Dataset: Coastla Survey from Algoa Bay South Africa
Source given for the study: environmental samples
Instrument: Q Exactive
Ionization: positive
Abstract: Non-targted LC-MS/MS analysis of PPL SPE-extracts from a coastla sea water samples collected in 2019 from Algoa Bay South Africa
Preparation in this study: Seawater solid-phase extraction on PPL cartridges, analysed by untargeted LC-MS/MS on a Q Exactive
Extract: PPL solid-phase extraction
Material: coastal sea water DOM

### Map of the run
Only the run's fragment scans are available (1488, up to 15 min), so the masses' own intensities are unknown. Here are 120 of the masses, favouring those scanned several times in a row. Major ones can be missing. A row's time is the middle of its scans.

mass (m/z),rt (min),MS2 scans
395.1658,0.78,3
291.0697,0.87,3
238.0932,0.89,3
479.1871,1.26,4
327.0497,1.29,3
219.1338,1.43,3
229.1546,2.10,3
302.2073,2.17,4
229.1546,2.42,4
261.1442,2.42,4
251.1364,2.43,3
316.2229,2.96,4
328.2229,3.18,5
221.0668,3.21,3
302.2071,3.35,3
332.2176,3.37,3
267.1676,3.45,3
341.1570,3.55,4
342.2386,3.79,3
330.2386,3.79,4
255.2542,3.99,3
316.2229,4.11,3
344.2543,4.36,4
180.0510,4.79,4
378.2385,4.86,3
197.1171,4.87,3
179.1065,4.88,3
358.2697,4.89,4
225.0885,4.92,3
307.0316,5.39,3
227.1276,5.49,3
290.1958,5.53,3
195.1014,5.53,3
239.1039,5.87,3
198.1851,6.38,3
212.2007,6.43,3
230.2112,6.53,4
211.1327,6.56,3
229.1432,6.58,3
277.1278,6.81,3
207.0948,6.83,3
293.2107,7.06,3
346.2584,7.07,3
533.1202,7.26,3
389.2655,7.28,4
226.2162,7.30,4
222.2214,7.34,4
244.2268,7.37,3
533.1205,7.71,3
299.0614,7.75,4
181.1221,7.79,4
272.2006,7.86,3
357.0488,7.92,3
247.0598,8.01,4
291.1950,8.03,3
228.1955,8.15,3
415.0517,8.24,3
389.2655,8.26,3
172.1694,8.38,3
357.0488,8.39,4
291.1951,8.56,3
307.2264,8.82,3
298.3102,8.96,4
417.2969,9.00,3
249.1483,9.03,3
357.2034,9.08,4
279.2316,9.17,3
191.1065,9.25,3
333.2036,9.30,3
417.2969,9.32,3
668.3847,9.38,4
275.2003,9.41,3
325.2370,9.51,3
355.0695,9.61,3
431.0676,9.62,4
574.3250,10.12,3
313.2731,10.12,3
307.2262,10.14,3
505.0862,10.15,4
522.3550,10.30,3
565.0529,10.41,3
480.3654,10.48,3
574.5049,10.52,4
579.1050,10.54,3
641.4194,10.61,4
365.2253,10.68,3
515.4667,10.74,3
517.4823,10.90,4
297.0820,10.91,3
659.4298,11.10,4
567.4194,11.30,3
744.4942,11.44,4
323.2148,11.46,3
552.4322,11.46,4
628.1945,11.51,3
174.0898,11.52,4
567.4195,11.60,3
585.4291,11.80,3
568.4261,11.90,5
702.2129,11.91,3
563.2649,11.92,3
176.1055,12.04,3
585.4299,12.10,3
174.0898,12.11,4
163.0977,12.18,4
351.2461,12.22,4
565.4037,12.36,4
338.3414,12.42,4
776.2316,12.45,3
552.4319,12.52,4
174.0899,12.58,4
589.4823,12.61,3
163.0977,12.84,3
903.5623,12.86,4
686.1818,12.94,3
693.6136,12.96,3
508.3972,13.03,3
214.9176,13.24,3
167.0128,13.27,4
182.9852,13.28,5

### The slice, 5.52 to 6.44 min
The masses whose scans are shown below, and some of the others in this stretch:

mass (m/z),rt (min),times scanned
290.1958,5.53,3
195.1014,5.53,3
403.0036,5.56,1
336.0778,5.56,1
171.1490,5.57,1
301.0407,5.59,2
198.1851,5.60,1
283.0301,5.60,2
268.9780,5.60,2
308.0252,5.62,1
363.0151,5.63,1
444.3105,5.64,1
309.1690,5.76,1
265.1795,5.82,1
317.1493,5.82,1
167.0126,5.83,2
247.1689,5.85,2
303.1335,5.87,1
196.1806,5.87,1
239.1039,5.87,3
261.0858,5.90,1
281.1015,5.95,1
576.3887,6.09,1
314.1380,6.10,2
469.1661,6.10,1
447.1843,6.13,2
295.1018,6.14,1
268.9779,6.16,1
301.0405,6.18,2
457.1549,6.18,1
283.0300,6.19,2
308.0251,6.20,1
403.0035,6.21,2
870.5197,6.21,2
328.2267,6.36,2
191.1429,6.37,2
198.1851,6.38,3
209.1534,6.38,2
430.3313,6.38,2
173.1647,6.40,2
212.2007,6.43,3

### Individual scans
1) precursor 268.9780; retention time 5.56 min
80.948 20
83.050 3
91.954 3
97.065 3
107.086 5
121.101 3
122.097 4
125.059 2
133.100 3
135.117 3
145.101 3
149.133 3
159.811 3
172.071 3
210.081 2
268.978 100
Unknown.

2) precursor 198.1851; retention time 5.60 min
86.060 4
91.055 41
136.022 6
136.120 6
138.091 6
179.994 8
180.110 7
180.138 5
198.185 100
Ion formula probably C12H24NO+. Estimated probability 0.71.
Assigned peaks:
86.060 = C4H8NO+
91.055 = C7H7+
198.185 = C12H24NO+ precursor
Candidates for C12H23NO [M+H]+, with the chance of each:
4-(2,2,3-trimethylcyclopentyl)butanamide, CC1CCC(CCCC(N)=O)C1(C)C: 17%
other: 83%

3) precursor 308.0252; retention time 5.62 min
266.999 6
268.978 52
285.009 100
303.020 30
Reads as siloxane background ion. Estimated probability 0.95.

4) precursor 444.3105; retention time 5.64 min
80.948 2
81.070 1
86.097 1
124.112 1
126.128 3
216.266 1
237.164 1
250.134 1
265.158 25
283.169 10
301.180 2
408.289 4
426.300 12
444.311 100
C27H42NO4+; most likely C27H41NO4 as [M+H]+. No structure assigned.

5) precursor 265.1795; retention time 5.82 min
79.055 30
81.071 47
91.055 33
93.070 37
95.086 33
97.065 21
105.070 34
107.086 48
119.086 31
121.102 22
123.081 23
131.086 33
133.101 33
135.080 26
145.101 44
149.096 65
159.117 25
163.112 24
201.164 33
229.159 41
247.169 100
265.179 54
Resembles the [M+H]+ spectrum of 8-[3-oxo-2-[(E)-pent-2-enyl]cyclopenten-1-yl]octanoic acid (CCC=CCC1=C(CCCCCCCC(=O)O)CCC1=O, m/z 293.2111); the precursor differs by -C2H4. 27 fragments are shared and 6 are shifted. That gives C16H24O3 ([M+H]+). The formula is firmer than the structure.
Assigned peaks:
79.055 = C6H7+
81.071 = C6H9+
91.055 = C7H7+
93.070 = C7H9+
95.086 = C7H11+
97.065 = C6H9O+
105.070 = C8H9+
107.086 = C8H11+
119.086 = C9H11+
121.102 = C9H13+
123.081 = C8H11O+
131.086 = C10H11+
133.101 = C10H13+
135.080 = C9H11O+
145.101 = C11H13+
149.096 = C10H13O+
159.117 = C12H15+
163.112 = C11H15O+
229.159 = C16H21O+ loss of 2 H2O
247.169 = C16H23O2+ loss of H2O
265.179 = C16H25O3+ precursor

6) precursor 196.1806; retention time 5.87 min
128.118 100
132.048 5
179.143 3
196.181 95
Ion formula probably C11H22N3+. Estimated probability 0.73.
Assigned peaks:
128.118 = C6H14N3+ loss of C5H8
196.181 = C11H22N3+ precursor
Candidates for C11H21N3 [M+H]+, with the chance of each:
Pterogynidine, CC(C)=CCNC(=N)NCC=C(C)C: 13%
pterogynine, CC(C)=CCN(CC=C(C)C)C(=N)N: 4%
other: 83%

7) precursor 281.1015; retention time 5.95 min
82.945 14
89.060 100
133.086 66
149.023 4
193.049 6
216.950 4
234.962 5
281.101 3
Ion formula probably C14H17O6+. Estimated probability 0.80.
Assigned peaks:
89.060 = C4H9O2+
133.086 = C6H13O3+
193.049 = C10H9O4+ loss of C4H8O2
281.101 = C14H17O6+ precursor

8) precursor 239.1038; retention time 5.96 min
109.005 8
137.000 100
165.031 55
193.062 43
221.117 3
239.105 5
[M+H]+ of C9H19O5P; best candidate, uncertain: ethyl 3-diethoxyphosphorylpropanoate, CCOC(=O)CCP(=O)(OCC)OCC. Estimated probability 0.55.
Assigned peaks:
109.005 = C2H6O3P+
137.000 = C3H6O4P+
165.031 = C5H10O4P+ loss of C4H10O
193.062 = C7H14O4P+ loss of C2H6O
239.105 = C9H20O5P+ precursor
Candidates for C9H19O5P [M+H]+, with the chance of each:
ethyl 3-diethoxyphosphorylpropanoate, CCOC(=O)CCP(=O)(OCC)OCC: 55%
ethyl 2-diethoxyphosphorylpropanoate, CCOC(=O)C(C)P(=O)(OCC)OCC: 5%
other: 40%

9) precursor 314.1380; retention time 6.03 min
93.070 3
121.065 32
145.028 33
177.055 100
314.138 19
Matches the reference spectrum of feruloyltyramine. Formula C18H19NO4, ion [M+H]+, structure Oc1ccc(CCNC(=O)C=Cc2ccc(O)c(OC)c2)cc1.
Assigned peaks:
93.070 = C7H9+
121.065 = C8H9O+ (piece *CCc1ccc(O)cc1)
145.028 = C9H5O2+
177.055 = C10H9O3+ feruloyl acylium
314.138 = C18H20NO4+ precursor

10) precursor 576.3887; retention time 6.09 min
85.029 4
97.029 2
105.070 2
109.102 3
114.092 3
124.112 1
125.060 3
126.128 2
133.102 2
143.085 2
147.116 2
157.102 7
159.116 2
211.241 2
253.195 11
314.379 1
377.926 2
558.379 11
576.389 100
The ion is C33H54NO7+. Estimated probability 0.99. Likely class: Steroids and steroid derivatives.
Assigned peaks:
85.029 = C4H5O2+
97.029 = C5H5O2+
105.070 = C8H9+
109.102 = C8H13+
114.092 = C6H12NO+
124.112 = C8H14N+
125.060 = C7H9O2+
126.128 = C8H16N+
133.102 = C10H13+
143.085 = C11H11+
147.116 = C11H15+
157.102 = C12H13+
159.116 = C12H15+
211.241 = C15H31+
253.195 = C19H25+
558.379 = C33H52NO6+ loss of H2O
576.389 = C33H54NO7+ precursor

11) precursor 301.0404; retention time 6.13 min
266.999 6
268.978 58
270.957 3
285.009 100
Reads as siloxane background ion. Estimated probability 0.95.

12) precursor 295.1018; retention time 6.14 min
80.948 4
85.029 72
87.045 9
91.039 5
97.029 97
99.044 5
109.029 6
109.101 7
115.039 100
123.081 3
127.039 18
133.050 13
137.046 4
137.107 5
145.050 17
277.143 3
The ion is C11H19O9+. Estimated probability 1.00.
Assigned peaks:
85.029 = C4H5O2+
87.045 = C4H7O2+
91.039 = C3H7O3+
97.029 = C5H5O2+
99.044 = C5H7O2+
109.029 = C6H5O2+
109.101 = C8H13+
115.039 = C5H7O3+
127.039 = C6H7O3+
133.050 = C5H9O4+
145.050 = C6H9O4+
Candidates for C11H20O10 [M+H-H2O]+, with the chance of each:
Vicianose, OC1COC(OCC2OC(O)C(O)C(O)C2O)C(O)C1O: 15%
O=CC(O)C(O)C(O)COC1OC(CO)C(O)C(O)C1O: 3%
other: 82%

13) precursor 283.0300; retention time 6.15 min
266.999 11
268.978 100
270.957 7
Reads as inorganic or metal-containing ion. Estimated probability 0.80.

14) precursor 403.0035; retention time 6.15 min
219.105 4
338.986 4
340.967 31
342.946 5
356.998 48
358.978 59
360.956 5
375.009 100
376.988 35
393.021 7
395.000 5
Mass differences fit CO to 375.009, CH2O2 to 356.998. Ranked ion formulas (unconfirmed): C19H12ClO6S+ 0.16.

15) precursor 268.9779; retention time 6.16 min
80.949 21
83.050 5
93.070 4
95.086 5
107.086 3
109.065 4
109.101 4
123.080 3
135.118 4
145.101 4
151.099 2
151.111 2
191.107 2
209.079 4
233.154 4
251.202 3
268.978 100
Not annotated.

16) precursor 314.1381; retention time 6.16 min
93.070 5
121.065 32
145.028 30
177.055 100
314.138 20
Level 2: feruloyltyramine | C18H19NO4 | [M+H]+ | COc1cc(C=CC(=O)NCCc2ccc(O)cc2)ccc1O Stereochemistry is not determined.
Assigned peaks:
93.070 = C7H9+
121.065 = C8H9O+ (piece *CCc1ccc(O)cc1)
145.028 = C9H5O2+
177.055 = C10H9O3+ feruloyl acylium
314.138 = C18H20NO4+ precursor

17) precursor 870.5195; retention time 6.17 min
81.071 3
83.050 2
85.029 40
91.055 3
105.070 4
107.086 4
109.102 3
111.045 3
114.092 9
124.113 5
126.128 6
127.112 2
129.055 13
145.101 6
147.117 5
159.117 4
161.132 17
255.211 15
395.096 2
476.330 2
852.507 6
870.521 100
[M+H]+ of C45H75NO15; a weak lead is CC1CCC2(NC1)OC1CC3C4CCC5CC(OC6OC(CO)C(OC7OC(C)C(O)C(O)C7O)C(O)C6OC6OC(C)C(O)C(O)C6O)CCC5(C)C4CCC3(C)C1C2C or something close to it. Estimated probability 0.52.
Assigned peaks:
81.071 = C6H9+
83.050 = C5H7O+
85.029 = C4H5O2+
91.055 = C7H7+
105.070 = C8H9+
107.086 = C8H11+
109.102 = C8H13+
111.045 = C6H7O2+
114.092 = C6H12NO+
124.113 = C8H14N+
126.128 = C8H16N+
127.112 = C8H15O+
129.055 = C6H9O3+
145.101 = C11H13+
147.117 = C11H15+
159.117 = C12H15+
161.132 = C12H17+
255.211 = C19H27+
870.521 = C45H76NO15+ precursor
Candidates for C45H75NO15 [M+H]+, with the chance of each:
CC1CCC2(NC1)OC1CC3C4CCC5CC(OC6OC(CO)C(OC7OC(C)C(O)C(O)C7O)C(O)C6OC6OC(C)C(O)C(O)C6O)CCC5(C)C4CCC3(C)C1C2C: 15%
CC1CCC2C(C)C3C(CC4C5CCC6CC(OC7OC(CO)C(O)C(OC8OC(CO)C(O)C(O)C8O)C7OC7OC(C)C(O)C(O)C7O)CCC6(C)C5CCC43C)N2C1: 3%
other: 82%

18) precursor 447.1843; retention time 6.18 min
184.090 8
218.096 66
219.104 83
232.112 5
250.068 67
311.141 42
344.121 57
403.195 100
Ion formula probably C25H27N4O2S+. Estimated probability 0.59.
Assigned peaks:
184.090 = C8H14N3S+
250.068 = C16H12NS+
311.141 = C21H17N3+•
344.121 = C21H18N3S+
403.195 = C24H27N4S+ loss of CO2

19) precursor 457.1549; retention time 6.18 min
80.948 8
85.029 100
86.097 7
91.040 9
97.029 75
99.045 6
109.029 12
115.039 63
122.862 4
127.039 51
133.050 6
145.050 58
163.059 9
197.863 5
The ion is C17H29O14+. Estimated probability 0.97.
Assigned peaks:
85.029 = C4H5O2+
91.040 = C3H7O3+
97.029 = C5H5O2+
99.045 = C5H7O2+
109.029 = C6H5O2+
115.039 = C5H7O3+
127.039 = C6H7O3+
133.050 = C5H9O4+
145.050 = C6H9O4+
163.059 = C6H11O5+

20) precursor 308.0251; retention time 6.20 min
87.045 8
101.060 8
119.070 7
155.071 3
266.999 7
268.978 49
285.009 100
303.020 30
Reads as siloxane background ion. Estimated probability 0.95.

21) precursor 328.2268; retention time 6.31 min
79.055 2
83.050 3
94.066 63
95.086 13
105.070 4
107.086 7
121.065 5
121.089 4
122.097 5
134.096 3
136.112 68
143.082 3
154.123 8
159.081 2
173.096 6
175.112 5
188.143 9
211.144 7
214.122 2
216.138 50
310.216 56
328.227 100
C21H30NO2+; most likely C21H29NO2 as [M+H]+. No structure assigned. Estimated probability 0.86.
Assigned peaks:
94.066 = C6H8N+
95.086 = C7H11+
105.070 = C8H9+
107.086 = C8H11+
121.065 = C8H9O+
122.097 = C8H12N+
136.112 = C9H14N+
154.123 = C9H16NO+
173.096 = C12H13O+
175.112 = C12H15O+
188.143 = C13H18N+
216.138 = C14H18NO+
310.216 = C21H28NO+ loss of H2O
328.227 = C21H30NO2+ precursor

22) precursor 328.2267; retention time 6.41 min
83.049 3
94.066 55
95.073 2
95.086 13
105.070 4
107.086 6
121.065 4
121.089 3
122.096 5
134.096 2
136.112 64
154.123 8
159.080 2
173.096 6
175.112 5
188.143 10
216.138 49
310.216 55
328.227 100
C21H30NO2+; most likely C21H29NO2 as [M+H]+. No structure assigned. Estimated probability 0.86.
Assigned peaks:
83.049 = C5H7O+
94.066 = C6H8N+
95.086 = C7H11+
105.070 = C8H9+
107.086 = C8H11+
121.065 = C8H9O+
122.096 = C8H12N+
136.112 = C9H14N+
154.123 = C9H16NO+
173.096 = C12H13O+
175.112 = C12H15O+
188.143 = C13H18N+
216.138 = C14H18NO+
310.216 = C21H28NO+ loss of H2O
328.227 = C21H30NO2+ precursor

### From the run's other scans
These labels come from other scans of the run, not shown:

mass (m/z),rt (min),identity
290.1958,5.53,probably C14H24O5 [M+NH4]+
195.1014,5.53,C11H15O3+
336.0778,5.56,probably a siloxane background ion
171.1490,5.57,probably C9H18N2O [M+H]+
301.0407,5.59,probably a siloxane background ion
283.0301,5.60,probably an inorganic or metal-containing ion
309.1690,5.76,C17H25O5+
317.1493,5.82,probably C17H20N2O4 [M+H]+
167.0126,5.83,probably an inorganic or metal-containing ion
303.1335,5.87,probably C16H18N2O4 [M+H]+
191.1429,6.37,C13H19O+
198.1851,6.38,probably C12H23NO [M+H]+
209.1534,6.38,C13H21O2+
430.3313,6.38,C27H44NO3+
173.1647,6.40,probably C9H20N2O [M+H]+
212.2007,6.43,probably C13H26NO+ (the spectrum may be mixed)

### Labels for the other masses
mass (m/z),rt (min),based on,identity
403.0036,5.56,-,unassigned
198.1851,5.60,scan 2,tentatively C12H24NO+
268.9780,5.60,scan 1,unassigned
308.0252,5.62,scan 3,probably a siloxane background ion
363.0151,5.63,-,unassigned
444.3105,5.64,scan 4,probably C27H41NO4 [M+H]+
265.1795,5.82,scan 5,probably C16H24O3 [M+H]+
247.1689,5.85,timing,probably [M+H-H2O]+ of the molecule that gives 265.1795 (C16H24O3)
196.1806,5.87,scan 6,tentatively C11H22N3+
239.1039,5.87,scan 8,"tentatively ethyl 3-diethoxyphosphorylpropanoate, C9H19O5P [M+H]+"
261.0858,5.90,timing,probably [M+Na]+ of the molecule that gives 239.1039 (tentatively ethyl 3-diethoxyphosphorylpropanoate)
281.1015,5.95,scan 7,tentatively C14H17O6+
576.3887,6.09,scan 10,C33H54NO7+
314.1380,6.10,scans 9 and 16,"putatively feruloyltyramine, C18H19NO4 [M+H]+"
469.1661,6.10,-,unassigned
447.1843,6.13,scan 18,tentatively C25H27N4O2S+
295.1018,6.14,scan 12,C11H19O9+
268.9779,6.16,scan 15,unassigned
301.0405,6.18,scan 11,probably a siloxane background ion
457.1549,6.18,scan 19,C17H29O14+
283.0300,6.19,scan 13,probably an inorganic or metal-containing ion
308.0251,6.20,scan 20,probably a siloxane background ion
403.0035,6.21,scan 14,unassigned
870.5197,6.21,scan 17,"tentatively CC1CCC2(NC1)OC1CC3C4CCC5CC(OC6OC(CO)C(OC7OC(C)C(O)C(O)C7O)C(O)C6OC6OC(C)C(O)C(O)C6O)CCC5(C)C4CCC3(C)C1C2C or an isomer, C45H75NO15 [M+H]+"
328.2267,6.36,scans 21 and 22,probably C21H29NO2 [M+H]+

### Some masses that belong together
- At 5.82 min, 2 masses probably come from one molecule, C16H24O3: 265.1795 [M+H]+ and 247.1689 [M+H-H2O]+.
- At 5.87 min, 2 masses probably come from one molecule, tentatively ethyl 3-diethoxyphosphorylpropanoate (C9H19O5P): 239.1039 [M+H]+ and 261.0858 [M+Na]+.